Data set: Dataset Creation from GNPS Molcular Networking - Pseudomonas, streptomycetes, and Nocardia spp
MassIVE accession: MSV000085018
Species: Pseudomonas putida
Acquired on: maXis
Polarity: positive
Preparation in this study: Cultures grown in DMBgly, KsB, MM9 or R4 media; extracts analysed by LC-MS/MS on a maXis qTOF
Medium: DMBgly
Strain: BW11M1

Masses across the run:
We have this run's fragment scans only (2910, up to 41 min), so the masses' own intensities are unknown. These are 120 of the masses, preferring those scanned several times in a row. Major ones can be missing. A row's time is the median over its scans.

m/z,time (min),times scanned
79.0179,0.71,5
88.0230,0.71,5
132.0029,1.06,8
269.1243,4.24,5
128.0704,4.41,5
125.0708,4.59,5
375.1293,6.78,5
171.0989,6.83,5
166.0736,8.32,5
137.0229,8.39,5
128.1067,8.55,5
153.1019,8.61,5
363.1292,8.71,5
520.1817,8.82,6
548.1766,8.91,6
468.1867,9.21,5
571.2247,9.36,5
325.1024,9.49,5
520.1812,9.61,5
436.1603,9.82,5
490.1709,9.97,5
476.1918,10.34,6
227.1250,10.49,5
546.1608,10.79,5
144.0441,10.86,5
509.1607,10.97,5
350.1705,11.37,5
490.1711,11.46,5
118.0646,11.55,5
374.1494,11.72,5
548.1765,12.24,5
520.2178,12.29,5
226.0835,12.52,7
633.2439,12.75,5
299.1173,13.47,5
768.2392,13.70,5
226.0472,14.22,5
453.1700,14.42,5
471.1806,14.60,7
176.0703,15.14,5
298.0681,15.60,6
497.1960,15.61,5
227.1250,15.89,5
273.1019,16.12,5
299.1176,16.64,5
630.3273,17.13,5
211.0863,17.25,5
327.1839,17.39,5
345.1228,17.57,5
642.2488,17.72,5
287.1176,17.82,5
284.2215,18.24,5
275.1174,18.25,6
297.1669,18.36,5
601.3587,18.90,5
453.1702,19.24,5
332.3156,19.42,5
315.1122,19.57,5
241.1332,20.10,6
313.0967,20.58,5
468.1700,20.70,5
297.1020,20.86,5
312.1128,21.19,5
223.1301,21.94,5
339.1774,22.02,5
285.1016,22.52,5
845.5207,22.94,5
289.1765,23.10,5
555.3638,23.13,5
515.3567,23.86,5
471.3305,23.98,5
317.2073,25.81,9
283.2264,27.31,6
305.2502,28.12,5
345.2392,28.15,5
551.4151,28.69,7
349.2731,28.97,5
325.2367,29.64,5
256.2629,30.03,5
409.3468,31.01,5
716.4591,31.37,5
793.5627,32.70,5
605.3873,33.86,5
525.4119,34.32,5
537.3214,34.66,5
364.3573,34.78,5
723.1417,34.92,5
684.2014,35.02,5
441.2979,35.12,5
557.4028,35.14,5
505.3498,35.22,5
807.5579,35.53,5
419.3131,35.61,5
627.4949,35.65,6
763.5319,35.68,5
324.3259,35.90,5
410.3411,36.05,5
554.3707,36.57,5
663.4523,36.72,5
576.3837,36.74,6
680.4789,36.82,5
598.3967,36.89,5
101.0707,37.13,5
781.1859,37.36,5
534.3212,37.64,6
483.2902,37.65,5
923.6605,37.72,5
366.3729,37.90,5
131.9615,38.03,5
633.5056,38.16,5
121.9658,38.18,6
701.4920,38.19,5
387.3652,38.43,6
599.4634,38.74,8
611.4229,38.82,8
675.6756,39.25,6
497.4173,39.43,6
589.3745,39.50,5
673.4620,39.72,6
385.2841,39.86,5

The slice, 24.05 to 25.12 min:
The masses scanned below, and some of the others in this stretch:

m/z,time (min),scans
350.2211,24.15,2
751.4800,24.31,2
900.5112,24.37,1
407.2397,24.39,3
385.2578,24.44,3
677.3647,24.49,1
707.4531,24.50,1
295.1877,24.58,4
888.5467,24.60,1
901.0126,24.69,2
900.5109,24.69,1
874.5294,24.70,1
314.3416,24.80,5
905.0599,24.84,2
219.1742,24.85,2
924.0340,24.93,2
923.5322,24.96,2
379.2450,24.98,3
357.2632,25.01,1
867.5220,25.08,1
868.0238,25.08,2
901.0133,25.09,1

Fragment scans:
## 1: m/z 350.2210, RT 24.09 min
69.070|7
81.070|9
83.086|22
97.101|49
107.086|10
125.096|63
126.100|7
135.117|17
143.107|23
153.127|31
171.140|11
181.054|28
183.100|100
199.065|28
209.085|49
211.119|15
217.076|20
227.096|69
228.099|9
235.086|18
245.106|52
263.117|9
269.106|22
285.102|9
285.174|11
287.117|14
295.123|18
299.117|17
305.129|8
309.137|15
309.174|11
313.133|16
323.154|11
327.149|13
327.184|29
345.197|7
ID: Low-mass fragments fit 153.127 C10H17O+, 143.107 C8H15O2+, 135.117 C10H15+, 125.096 C8H13O+, 107.086 C8H11+, 97.101 C7H13+, 83.086 C6H11+, 81.070 C6H9+, 69.070 C5H9+.

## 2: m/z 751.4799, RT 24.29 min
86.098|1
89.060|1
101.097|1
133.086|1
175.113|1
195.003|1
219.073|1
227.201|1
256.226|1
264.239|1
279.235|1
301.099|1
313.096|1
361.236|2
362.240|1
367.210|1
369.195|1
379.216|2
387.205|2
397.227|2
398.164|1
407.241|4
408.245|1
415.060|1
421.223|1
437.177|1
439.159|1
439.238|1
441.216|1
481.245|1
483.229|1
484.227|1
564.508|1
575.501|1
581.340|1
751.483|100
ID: Low-mass fragments fit 133.086 C6H13O3+, 101.097 C6H13O+, 89.060 C4H9O2+. Often a marker: 133.086 (polyethylene glycol unit), 89.060 (polyethylene glycol unit); isomers are possible.

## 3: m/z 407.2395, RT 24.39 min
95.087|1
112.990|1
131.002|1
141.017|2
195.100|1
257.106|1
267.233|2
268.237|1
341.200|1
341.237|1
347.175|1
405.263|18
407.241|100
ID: Composition C21H36NaO6+; not identified further. Another ion of the same compound would help confirm this.

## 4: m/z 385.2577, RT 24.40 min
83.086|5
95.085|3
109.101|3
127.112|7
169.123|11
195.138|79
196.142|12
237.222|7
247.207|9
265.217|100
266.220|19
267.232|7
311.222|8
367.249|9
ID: Ion C21H37O6+, likely [M+H]+ of C21H36O6; structure open. (p = 0.97).
Annotated peaks: m/z 83.086 C6H11+; m/z 127.112 C8H15O+; m/z 169.123 C10H17O2+; m/z 195.138 C12H19O2+; m/z 237.222 C16H29O+; m/z 247.207 C17H27O+; m/z 265.217 C17H29O2+; m/z 267.232 C17H31O2+; m/z 311.222 C18H31O4+ (C3H6O2 lost); m/z 367.249 C21H35O5+ (H2O lost)

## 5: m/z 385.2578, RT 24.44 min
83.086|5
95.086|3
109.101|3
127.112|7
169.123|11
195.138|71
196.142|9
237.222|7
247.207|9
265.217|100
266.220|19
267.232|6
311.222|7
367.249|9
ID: Ion C21H37O6+, likely [M+H]+ of C21H36O6; structure open. (p = 0.97).
Annotated peaks: m/z 83.086 C6H11+; m/z 127.112 C8H15O+; m/z 169.123 C10H17O2+; m/z 195.138 C12H19O2+; m/z 237.222 C16H29O+; m/z 247.207 C17H27O+; m/z 265.217 C17H29O2+; m/z 267.232 C17H31O2+; m/z 311.222 C18H31O4+ (C3H6O2 lost); m/z 367.249 C21H35O5+ (H2O lost)

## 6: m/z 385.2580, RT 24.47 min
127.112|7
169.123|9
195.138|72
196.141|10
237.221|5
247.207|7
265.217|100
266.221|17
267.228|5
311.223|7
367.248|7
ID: Ion C21H37O6+, likely [M+H]+ of C21H36O6; structure open. (p = 0.97).
Annotated peaks: m/z 127.112 C8H15O+; m/z 169.123 C10H17O2+; m/z 195.138 C12H19O2+; m/z 237.221 C16H29O+; m/z 247.207 C17H27O+; m/z 265.217 C17H29O2+; m/z 311.223 C18H31O4+ (C3H6O2 lost); m/z 367.248 C21H35O5+ (H2O lost)

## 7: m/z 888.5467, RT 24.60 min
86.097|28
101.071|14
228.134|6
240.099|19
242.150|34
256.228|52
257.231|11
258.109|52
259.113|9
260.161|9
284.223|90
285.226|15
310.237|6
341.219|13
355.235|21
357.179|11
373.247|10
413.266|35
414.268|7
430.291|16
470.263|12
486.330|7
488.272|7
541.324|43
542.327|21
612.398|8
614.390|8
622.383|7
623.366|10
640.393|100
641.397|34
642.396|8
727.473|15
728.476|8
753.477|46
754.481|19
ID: Low-mass fragments fit 101.071 C4H9N2O+, 86.097 C5H12N+. Often a marker: 86.097 (leucine or isoleucine immonium); isomers are possible.

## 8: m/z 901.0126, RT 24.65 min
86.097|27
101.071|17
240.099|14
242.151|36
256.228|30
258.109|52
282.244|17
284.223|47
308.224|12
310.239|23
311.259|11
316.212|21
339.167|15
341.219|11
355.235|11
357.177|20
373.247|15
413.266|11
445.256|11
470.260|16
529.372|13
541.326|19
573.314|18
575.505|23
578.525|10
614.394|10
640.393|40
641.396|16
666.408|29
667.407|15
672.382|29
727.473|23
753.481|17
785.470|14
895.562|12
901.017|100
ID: Low-mass fragments fit 101.071 C4H9N2O+, 86.097 C5H12N+. Often a marker: 86.097 (leucine or isoleucine immonium); isomers are possible.

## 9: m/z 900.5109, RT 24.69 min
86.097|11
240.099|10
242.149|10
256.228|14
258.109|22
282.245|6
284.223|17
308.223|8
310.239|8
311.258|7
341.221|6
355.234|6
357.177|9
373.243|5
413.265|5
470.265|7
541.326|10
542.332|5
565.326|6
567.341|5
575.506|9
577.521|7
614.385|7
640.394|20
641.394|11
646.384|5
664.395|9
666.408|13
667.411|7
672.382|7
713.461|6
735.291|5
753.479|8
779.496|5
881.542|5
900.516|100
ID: Low-mass fragments fit 86.097 C5H12N+. Often a marker: 86.097 (leucine or isoleucine immonium); isomers are possible.

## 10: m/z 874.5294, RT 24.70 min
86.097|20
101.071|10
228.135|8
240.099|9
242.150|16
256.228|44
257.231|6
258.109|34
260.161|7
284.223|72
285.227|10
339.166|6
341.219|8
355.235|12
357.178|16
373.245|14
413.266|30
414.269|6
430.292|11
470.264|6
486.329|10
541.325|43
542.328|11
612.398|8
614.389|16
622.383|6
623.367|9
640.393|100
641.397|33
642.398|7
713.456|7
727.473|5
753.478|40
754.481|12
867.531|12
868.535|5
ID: Low-mass fragments fit 101.071 C4H9N2O+, 86.097 C5H12N+. Often a marker: 86.097 (leucine or isoleucine immonium); isomers are possible.

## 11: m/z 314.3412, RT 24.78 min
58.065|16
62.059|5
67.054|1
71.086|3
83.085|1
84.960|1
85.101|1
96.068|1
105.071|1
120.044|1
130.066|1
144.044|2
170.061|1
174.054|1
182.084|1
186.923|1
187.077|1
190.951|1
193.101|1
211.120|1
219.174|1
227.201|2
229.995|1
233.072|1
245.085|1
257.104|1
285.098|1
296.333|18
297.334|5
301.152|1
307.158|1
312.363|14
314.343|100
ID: Ion C20H44NO+, likely [M+H]+ of C20H43NO; structure open. (p = 0.84).
Annotated peaks: m/z 58.065 C3H8N+; m/z 62.059 C2H8NO+; m/z 71.086 C5H11+; m/z 83.085 C6H11+; m/z 85.101 C6H13+; m/z 296.333 C20H42N+ (H2O lost); m/z 314.343 C20H44NO+ (precursor)

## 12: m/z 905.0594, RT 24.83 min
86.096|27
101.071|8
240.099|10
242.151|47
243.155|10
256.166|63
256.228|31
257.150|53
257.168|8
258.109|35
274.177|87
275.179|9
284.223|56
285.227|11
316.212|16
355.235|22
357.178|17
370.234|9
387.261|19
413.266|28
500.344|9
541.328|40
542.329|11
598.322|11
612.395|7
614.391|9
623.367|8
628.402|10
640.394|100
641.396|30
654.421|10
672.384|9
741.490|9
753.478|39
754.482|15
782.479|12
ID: Low-mass fragments fit 101.071 C4H9N2O+, 86.096 C5H12N+. Often a marker: 86.096 (leucine or isoleucine immonium); isomers are possible.

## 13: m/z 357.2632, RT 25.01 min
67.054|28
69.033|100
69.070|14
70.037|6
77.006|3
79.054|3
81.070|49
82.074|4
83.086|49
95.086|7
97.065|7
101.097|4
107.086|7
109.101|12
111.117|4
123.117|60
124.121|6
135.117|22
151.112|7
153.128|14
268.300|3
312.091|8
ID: Ion C20H37O5+, likely [M+H]+ of C20H36O5; structure open. (p = 0.79).
Annotated peaks: m/z 67.054 C5H7+; m/z 69.033 C4H5O+; m/z 69.070 C5H9+; m/z 81.070 C6H9+; m/z 83.086 C6H11+; m/z 95.086 C7H11+; m/z 97.065 C6H9O+; m/z 107.086 C8H11+; m/z 109.101 C8H13+; m/z 111.117 C8H15+; m/z 123.117 C9H15+; m/z 135.117 C10H15+; m/z 151.112 C10H15O+; m/z 153.128 C10H17O+

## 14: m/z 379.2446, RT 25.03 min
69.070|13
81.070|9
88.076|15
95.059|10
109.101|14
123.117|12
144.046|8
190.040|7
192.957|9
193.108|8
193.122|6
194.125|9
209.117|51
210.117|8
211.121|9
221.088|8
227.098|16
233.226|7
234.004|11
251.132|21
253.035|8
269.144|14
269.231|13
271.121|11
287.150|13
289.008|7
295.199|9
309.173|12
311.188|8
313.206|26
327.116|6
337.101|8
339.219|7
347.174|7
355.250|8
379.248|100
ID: Comes out with scan 13, and the two masses fit one molecule, C20H36O5, as [M+H]+ there and [M+Na]+ here. So this ion is probably C20H36NaO5+.

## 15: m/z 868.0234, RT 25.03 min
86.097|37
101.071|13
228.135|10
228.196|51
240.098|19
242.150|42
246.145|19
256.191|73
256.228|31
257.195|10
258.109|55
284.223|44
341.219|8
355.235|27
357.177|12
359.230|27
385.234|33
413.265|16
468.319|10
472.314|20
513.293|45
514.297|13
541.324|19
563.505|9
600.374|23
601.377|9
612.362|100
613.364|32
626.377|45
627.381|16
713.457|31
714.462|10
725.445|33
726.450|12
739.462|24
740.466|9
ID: Low-mass fragments fit 101.071 C4H9N2O+, 86.097 C5H12N+. Often a marker: 86.097 (leucine or isoleucine immonium); isomers are possible.

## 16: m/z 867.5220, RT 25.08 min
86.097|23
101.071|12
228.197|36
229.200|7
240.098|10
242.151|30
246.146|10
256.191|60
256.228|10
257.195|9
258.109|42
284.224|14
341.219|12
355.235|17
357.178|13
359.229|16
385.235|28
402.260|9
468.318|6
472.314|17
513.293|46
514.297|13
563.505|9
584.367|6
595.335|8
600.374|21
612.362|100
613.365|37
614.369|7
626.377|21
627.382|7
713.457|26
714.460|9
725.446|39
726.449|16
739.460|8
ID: Low-mass fragments fit 101.071 C4H9N2O+, 86.097 C5H12N+. Often a marker: 86.097 (leucine or isoleucine immonium); isomers are possible.

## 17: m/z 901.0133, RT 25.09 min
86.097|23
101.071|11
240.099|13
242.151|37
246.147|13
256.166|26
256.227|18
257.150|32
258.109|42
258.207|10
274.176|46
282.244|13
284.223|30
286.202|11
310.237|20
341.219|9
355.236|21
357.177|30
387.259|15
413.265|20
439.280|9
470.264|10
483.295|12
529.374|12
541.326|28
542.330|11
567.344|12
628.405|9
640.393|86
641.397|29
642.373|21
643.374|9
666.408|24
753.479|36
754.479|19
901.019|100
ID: Low-mass fragments fit 101.071 C4H9N2O+, 86.097 C5H12N+. Often a marker: 86.097 (leucine or isoleucine immonium); isomers are possible.

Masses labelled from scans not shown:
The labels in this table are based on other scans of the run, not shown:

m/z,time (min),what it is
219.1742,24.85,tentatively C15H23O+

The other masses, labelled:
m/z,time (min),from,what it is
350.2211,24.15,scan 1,unassigned
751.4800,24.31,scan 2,unassigned
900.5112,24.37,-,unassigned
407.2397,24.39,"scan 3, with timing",probably [M+Na]+ of the molecule that gives 385.2578 (C21H36O6)
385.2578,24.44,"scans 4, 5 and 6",probably C21H36O6 [M+H]+
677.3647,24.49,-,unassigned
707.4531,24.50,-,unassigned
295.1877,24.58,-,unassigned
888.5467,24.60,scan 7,unassigned
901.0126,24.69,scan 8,unassigned
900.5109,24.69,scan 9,unassigned
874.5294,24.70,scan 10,unassigned
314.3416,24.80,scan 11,probably C20H43NO [M+H]+
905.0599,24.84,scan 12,unassigned
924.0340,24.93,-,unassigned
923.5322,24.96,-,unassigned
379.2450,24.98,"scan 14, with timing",probably [M+Na]+ of the molecule that gives 357.2632 (C20H36O5)
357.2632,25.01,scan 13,probably C20H36O5 [M+H]+
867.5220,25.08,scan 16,unassigned
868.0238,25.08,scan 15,unassigned
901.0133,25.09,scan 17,unassigned

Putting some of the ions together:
- At 24.44 min, 2 masses probably come from one molecule, C21H36O6: 385.2578 [M+H]+ and 407.2397 [M+Na]+.
- At 25.01 min, 2 masses probably come from one molecule, C20H36O5: 357.2632 [M+H]+ and 379.2450 [M+Na]+.